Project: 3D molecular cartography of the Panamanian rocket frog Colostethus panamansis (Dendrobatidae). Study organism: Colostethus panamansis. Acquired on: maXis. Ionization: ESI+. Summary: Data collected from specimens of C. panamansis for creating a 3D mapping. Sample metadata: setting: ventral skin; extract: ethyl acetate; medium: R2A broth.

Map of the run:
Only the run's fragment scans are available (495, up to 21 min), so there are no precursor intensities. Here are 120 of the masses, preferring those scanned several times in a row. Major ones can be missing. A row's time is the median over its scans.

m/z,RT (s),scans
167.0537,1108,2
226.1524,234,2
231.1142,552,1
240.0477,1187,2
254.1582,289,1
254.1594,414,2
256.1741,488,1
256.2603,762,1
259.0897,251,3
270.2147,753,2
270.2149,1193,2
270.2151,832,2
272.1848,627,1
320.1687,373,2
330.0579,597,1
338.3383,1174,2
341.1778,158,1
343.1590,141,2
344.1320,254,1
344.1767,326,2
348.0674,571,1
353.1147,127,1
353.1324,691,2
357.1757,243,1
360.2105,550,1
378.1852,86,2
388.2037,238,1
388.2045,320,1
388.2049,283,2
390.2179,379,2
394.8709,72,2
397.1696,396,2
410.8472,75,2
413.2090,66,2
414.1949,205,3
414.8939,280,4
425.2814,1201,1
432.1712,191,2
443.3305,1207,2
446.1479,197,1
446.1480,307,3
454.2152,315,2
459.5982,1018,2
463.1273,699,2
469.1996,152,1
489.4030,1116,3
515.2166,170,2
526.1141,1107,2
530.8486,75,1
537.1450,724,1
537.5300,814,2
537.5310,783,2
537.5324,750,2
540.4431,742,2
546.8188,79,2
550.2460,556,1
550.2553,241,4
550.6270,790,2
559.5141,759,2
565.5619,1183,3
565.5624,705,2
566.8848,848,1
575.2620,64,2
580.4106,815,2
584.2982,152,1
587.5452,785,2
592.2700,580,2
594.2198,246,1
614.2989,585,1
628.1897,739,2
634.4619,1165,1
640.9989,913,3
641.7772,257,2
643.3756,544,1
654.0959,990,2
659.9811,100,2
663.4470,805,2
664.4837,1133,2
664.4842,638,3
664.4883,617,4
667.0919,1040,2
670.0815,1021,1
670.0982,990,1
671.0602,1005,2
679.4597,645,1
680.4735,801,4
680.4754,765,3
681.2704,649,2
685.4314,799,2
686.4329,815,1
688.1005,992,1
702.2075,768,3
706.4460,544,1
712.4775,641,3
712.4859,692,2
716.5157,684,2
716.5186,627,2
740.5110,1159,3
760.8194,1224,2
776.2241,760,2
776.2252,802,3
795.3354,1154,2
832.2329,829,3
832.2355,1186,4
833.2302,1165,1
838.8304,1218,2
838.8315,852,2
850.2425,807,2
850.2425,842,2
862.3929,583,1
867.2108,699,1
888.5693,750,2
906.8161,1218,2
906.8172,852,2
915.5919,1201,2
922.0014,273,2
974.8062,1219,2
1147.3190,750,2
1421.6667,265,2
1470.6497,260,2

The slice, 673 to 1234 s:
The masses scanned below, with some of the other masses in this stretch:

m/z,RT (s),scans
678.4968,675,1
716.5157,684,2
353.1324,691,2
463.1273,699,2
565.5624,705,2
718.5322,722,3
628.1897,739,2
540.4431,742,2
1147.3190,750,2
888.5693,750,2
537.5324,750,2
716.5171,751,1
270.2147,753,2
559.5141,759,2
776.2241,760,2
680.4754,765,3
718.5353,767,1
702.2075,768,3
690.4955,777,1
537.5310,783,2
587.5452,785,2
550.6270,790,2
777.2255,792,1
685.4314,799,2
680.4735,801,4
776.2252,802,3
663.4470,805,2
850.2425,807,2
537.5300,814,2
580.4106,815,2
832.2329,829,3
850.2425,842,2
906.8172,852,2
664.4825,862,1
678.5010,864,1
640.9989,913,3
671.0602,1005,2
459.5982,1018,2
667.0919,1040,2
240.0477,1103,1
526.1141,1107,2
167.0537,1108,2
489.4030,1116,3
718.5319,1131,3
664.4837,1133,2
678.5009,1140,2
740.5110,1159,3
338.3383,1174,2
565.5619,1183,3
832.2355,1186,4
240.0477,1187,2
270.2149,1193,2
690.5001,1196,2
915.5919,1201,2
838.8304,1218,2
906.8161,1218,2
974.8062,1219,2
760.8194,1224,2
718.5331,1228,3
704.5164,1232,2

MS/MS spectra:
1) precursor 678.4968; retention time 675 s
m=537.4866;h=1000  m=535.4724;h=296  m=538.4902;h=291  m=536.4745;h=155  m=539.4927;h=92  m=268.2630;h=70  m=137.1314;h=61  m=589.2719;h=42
Formula candidates: C39H68NO8+ 0.20.

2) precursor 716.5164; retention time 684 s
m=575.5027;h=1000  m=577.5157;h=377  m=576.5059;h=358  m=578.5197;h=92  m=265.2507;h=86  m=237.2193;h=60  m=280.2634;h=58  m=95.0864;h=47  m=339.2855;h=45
Likely formula C39H74NO8P ([M+H]+, ion C39H75NO8P+). Estimated probability 0.95.
Peak assignments:
  m/z 575.5027 C37H67O4+
  m/z 339.2855 C21H39O3+
  m/z 280.2634 C18H34NO+
  m/z 265.2507 C18H33O+
  m/z 237.2193 C16H29O+
  m/z 95.0864 C7H11+

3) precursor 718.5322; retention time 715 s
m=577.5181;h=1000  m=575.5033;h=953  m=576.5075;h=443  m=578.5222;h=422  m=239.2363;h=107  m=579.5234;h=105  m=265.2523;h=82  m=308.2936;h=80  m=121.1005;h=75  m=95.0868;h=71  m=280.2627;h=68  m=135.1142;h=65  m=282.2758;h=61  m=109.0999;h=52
Likely formula C39H76NO8P ([M+H]+, ion C39H77NO8P+). Estimated probability 0.96. Class: Glycerophospholipids.
Peak assignments:
  m/z 577.5181 C37H69O4+
  m/z 575.5033 C37H67O4+
  m/z 308.2936 C20H38NO+
  m/z 280.2627 C18H34NO+
  m/z 265.2523 C18H33O+
  m/z 239.2363 C16H31O+
  m/z 121.1005 C9H13+
  m/z 109.0999 C8H13+
  m/z 95.0868 C7H11+

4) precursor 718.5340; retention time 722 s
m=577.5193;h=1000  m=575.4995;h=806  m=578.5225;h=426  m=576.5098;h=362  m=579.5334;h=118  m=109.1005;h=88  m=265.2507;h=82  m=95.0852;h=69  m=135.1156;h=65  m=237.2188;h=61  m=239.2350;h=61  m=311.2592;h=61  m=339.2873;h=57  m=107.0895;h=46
Likely formula C39H76NO8P ([M+H]+, ion C39H77NO8P+). Estimated probability 0.95.
Peak assignments:
  m/z 577.5193 C37H69O4+
  m/z 576.5098 C33H71NO4P+
  m/z 339.2873 C21H39O3+
  m/z 311.2592 C19H35O3+
  m/z 265.2507 C18H33O+
  m/z 239.2350 C16H31O+
  m/z 237.2188 C16H29O+
  m/z 135.1156 C10H15+
  m/z 109.1005 C8H13+
  m/z 95.0852 C7H11+

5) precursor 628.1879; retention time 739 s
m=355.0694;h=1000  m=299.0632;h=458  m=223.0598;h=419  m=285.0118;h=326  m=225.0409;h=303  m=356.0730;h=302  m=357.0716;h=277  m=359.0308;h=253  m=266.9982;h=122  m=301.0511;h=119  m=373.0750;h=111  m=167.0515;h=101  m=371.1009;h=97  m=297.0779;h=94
Likely siloxane background ion. Estimated probability 0.73.

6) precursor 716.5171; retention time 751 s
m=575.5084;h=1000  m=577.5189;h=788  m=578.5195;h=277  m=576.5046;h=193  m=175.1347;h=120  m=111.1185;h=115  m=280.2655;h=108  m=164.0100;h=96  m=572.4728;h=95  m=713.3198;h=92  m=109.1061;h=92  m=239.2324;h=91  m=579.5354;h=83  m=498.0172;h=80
Likely formula C39H74NO8P ([M+H]+, ion C39H75NO8P+). Estimated probability 0.75.
Peak assignments:
  m/z 579.5354 C37H71O4+
  m/z 577.5189 C37H69O4+
  m/z 575.5084 C37H67O4+
  m/z 280.2655 C18H34NO+
  m/z 175.1347 C9H19O3+
  m/z 164.0100 C4H7NO4P+
  m/z 111.1185 C8H15+

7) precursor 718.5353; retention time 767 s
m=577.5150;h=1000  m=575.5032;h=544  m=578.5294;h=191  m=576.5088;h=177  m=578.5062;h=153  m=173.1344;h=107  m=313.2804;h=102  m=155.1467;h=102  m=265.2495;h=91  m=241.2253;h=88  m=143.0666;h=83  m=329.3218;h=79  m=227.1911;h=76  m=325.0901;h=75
PE 34:1, C39H76NO8P, [M+H]+; phosphatidylethanolamine by its class-specific fragments.
Peak assignments:
  m/z 578.5294 C33H73NO4P+
  m/z 575.5032 C37H67O4+
  m/z 329.3218 C24H41+
  m/z 265.2495 C18H33O+
  m/z 173.1344 C13H17+

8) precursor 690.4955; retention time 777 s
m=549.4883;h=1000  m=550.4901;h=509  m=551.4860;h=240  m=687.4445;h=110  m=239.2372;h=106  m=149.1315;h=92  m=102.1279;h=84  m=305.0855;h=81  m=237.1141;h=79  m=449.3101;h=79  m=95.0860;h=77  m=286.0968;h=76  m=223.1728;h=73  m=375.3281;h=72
Fragments with one fitting formula: 102.1279 C6H16N+, 95.0860 C7H11+. Formula candidates: C40H68NO8+ 0.17.

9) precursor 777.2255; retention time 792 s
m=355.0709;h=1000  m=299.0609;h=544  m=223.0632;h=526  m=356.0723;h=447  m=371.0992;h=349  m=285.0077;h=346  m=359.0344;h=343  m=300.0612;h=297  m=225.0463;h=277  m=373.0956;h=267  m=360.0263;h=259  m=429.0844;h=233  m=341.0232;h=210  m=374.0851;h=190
Likely siloxane background ion. A better scan would help confirm this. Estimated probability 0.76.

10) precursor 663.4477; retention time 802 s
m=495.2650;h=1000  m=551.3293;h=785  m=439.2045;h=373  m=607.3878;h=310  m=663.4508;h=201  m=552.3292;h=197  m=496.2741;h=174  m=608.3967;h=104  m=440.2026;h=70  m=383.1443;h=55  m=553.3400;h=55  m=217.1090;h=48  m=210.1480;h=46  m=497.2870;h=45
Level 3: C42H63O4P | [M+H]+ | Tris(2,4-di-tert-butylphenyl)phosphate or isomer | CC(C)(C)c1ccc(OP(=O)(Oc2ccc(C(C)(C)C)cc2C(C)(C)C)Oc2ccc(C(C)(C)C)cc2C(C)(C)C)c(C(C)(C)C)c1.
Peak assignments:
  m/z 663.4508 C42H64O4P+ (precursor)
  m/z 607.3878 C38H56O4P+ loss of C4H8
  m/z 553.3400 C34H50O4P+
  m/z 551.3293 C34H48O4P+
  m/z 495.2650 C30H40O4P+
  m/z 439.2045 C26H32O4P+
  m/z 383.1443 C22H24O4P+

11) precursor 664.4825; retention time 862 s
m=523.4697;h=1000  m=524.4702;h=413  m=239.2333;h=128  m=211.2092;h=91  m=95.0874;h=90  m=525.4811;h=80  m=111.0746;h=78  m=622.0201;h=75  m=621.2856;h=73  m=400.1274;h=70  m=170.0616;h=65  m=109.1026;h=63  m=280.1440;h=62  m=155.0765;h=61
Fragments with one fitting formula: 109.1026 C8H13+, 95.0874 C7H11+.

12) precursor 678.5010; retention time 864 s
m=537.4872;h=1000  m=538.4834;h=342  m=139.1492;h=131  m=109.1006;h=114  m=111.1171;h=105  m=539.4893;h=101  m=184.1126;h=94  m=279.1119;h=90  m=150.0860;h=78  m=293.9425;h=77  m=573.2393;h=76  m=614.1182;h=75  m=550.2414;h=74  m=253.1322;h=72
Tentative composition C36H73NO8P+. Estimated probability 0.58.
Peak assignments:
  m/z 538.4834 C33H64NO4+
  m/z 537.4872 C34H65O4+
  m/z 279.1119 C15H20O3P+
  m/z 184.1126 C13H14N+
  m/z 139.1492 C10H19+
  m/z 111.1171 C8H15+
  m/z 109.1006 C8H13+

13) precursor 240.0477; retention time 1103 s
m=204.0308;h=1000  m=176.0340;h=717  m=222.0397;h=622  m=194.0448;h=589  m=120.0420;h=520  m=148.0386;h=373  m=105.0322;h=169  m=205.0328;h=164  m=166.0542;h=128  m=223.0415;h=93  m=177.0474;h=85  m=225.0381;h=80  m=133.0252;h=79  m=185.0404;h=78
Formula candidates: C10H10NO6+ 0.80. The first would be C10H9NO6 as [M+H]+. Under C10H10NO6+: fragments: 222.0397 C10H8NO5+, 204.0308 C10H6NO4+, 194.0448 C9H8NO4+, 176.0340 C9H6NO3+, 148.0386 C8H6NO2+, 105.0322 C7H5O+.

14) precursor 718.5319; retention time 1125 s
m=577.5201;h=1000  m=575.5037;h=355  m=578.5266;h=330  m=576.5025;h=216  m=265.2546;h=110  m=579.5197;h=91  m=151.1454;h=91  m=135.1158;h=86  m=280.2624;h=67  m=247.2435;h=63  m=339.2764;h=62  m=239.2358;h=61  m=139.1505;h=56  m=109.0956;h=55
Likely formula C39H76NO8P ([M+H]+, ion C39H77NO8P+). Estimated probability 0.93.
Peak assignments:
  m/z 578.5266 C33H73NO4P+
  m/z 577.5201 C37H69O4+
  m/z 576.5025 C36H66NO4+
  m/z 575.5037 C37H67O4+
  m/z 280.2624 C18H34NO+
  m/z 265.2546 C18H33O+
  m/z 247.2435 C18H31+
  m/z 239.2358 C16H31O+
  m/z 135.1158 C10H15+

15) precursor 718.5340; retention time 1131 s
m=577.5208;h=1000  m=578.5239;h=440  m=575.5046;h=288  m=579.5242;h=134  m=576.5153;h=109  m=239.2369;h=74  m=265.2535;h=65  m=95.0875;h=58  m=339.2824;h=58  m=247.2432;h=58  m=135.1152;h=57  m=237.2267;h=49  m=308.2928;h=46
Likely formula C39H76NO8P ([M+H]+, ion C39H77NO8P+). Estimated probability 0.95.
Peak assignments:
  m/z 577.5208 C37H69O4+
  m/z 575.5046 C37H67O4+
  m/z 308.2928 C20H38NO+
  m/z 265.2535 C18H33O+
  m/z 247.2432 C18H31+
  m/z 239.2369 C16H31O+
  m/z 135.1152 C10H15+

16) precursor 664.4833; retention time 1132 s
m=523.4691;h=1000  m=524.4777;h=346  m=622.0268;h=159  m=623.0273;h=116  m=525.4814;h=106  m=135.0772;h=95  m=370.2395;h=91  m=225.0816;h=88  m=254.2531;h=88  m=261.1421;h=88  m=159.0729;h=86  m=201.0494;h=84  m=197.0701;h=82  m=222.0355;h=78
Tentative composition C35H71NO8P+. A better scan would help confirm this. Estimated probability 0.69.
Peak assignments:
  m/z 523.4691 C33H63O4+

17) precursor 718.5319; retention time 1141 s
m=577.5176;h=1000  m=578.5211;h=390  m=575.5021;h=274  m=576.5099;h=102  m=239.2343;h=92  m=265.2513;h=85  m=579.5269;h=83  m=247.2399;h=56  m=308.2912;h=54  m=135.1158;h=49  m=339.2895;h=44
Likely formula C39H76NO8P ([M+H]+, ion C39H77NO8P+). Estimated probability 0.97.
Peak assignments:
  m/z 577.5176 C37H69O4+
  m/z 576.5099 C33H71NO4P+
  m/z 575.5021 C37H67O4+
  m/z 339.2895 C21H39O3+
  m/z 308.2912 C20H38NO+
  m/z 265.2513 C18H33O+
  m/z 247.2399 C18H31+
  m/z 239.2343 C16H31O+
  m/z 135.1158 C10H15+

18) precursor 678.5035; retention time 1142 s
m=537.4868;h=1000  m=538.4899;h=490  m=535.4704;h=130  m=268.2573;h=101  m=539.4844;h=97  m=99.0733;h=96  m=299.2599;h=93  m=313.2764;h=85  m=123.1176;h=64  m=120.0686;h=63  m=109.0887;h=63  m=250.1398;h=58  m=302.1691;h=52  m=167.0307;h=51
phosphatidylethanolamine; PE 31:0; C36H72NO8P; [M+H]+.
Peak assignments:
  m/z 537.4868 C34H65O4+
  m/z 535.4704 C34H63O4+
  m/z 299.2599 C18H35O3+
  m/z 123.1176 C9H15+

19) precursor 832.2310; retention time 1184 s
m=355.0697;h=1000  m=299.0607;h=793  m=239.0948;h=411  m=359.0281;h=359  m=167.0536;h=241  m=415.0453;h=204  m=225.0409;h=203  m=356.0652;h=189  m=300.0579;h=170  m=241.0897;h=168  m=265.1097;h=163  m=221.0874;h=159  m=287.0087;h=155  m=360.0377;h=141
Likely siloxane background ion. A better scan would help confirm this. Estimated probability 0.75.

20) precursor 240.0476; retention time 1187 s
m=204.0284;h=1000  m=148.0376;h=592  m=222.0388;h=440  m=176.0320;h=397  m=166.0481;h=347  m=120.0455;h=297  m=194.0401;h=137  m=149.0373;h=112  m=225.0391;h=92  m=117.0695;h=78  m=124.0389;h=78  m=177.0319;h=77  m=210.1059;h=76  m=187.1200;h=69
Tentative composition C8H9F3NO4+. Estimated probability 0.61.
Peak assignments:
  m/z 222.0388 C8H7F3NO3+ loss of H2O
  m/z 204.0284 C8H5F3NO2+ loss of 2 H2O
  m/z 194.0401 C7H7F3NO2+ loss of CH2O2
  m/z 176.0320 C7H5F3NO+ loss of CH2O2 + H2O
  m/z 166.0481 C6H7F3NO+ loss of C2H2O3

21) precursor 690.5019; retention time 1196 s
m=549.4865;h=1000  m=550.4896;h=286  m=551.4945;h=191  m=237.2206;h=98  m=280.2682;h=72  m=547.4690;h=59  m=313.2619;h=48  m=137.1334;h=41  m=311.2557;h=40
Ion formula C37H73NO8P+; adduct and structure open. Estimated probability 0.97. Class: Glycerophospholipids.
Peak assignments:
  m/z 549.4865 C35H65O4+
  m/z 311.2557 C19H35O3+
  m/z 237.2206 C16H29O+
  m/z 137.1334 C10H17+

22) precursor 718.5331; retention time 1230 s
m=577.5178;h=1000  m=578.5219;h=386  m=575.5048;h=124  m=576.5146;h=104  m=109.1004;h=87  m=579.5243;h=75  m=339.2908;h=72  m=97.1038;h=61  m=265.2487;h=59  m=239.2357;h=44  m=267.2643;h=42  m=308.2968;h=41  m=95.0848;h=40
Likely formula C39H76NO8P ([M+H]+, ion C39H77NO8P+). Estimated probability 0.95.
Peak assignments:
  m/z 577.5178 C37H69O4+
  m/z 575.5048 C37H67O4+
  m/z 339.2908 C21H39O3+
  m/z 308.2968 C20H38NO+
  m/z 239.2357 C16H31O+
  m/z 109.1004 C8H13+
  m/z 95.0848 C7H11+

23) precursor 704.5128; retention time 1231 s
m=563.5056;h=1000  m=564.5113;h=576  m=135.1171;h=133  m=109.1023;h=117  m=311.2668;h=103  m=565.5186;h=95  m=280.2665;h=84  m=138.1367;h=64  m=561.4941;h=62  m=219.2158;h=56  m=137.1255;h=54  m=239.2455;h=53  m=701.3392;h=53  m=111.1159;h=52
Fragments with one fitting formula: 111.1159 C8H15+, 109.1023 C8H13+.

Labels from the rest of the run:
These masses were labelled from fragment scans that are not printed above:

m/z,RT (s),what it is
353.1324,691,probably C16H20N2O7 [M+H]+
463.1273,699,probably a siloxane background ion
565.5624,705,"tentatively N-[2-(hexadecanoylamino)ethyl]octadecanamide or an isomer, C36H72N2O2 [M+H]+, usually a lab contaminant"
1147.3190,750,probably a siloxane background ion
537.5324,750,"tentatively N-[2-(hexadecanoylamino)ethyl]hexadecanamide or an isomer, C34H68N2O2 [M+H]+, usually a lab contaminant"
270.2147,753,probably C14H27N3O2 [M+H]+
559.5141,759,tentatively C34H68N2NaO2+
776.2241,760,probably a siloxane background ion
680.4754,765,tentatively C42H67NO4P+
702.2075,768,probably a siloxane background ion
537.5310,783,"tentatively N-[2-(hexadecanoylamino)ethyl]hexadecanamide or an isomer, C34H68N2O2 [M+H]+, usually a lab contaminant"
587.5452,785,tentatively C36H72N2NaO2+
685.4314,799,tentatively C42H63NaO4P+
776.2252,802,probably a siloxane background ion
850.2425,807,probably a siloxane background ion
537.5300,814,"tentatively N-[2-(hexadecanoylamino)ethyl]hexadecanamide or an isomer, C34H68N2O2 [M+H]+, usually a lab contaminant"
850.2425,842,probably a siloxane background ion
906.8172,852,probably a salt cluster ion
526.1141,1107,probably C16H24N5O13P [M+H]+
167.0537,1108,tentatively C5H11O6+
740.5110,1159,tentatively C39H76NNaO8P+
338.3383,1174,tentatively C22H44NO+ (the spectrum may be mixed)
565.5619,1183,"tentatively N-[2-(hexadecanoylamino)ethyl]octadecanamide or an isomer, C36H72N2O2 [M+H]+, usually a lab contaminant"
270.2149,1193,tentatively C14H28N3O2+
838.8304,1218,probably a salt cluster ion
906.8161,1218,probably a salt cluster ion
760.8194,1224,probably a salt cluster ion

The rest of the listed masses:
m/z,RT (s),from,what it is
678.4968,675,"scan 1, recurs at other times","unassigned (perhaps background, or a peak's tail)"
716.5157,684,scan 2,probably C39H74NO8P [M+H]+
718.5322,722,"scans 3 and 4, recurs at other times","probably C39H76NO8P [M+H]+ (perhaps background, or a peak's tail)"
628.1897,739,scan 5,probably a siloxane background ion
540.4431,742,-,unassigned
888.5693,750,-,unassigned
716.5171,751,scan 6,probably C39H74NO8P [M+H]+
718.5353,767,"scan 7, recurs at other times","PE 34:1, C39H76NO8P [M+H]+ (perhaps background, or a peak's tail)"
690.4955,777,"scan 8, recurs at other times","unassigned (perhaps background, or a peak's tail)"
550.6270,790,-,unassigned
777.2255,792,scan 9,probably a siloxane background ion
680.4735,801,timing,"probably [M+NH4]+ of the molecule that gives 663.4470 (tentatively Tris(2,4-di-tert-butylphenyl)phosphate or an isomer), usually a lab contaminant"
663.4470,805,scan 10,"tentatively Tris(2,4-di-tert-butylphenyl)phosphate or an isomer, C42H63O4P [M+H]+, usually a lab contaminant"
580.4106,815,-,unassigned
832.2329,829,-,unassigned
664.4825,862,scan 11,unassigned
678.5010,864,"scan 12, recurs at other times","tentatively C36H73NO8P+ (perhaps background, or a peak's tail)"
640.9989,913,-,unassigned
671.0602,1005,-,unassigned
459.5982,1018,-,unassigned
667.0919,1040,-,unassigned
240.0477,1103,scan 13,unassigned
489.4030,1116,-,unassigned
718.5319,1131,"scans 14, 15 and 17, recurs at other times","probably C39H76NO8P [M+H]+ (perhaps background, or a peak's tail)"
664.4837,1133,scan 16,tentatively C35H71NO8P+
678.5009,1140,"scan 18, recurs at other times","PE 31:0, C36H72NO8P [M+H]+ (perhaps background, or a peak's tail)"
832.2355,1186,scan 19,probably a siloxane background ion
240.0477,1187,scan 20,tentatively C8H9F3NO4+
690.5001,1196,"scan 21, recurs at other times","C37H73NO8P+ (perhaps background, or a peak's tail)"
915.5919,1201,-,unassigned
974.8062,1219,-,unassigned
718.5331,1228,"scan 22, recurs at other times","probably C39H76NO8P [M+H]+ (perhaps background, or a peak's tail)"
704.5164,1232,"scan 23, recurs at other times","unassigned (perhaps background, or a peak's tail)"

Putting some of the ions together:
- At 805 s, 2 masses probably come from one molecule, tentatively Tris(2,4-di-tert-butylphenyl)phosphate or an isomer (C42H63O4P), usually a lab contaminant: 663.4470 [M+H]+ and 680.4735 [M+NH4]+.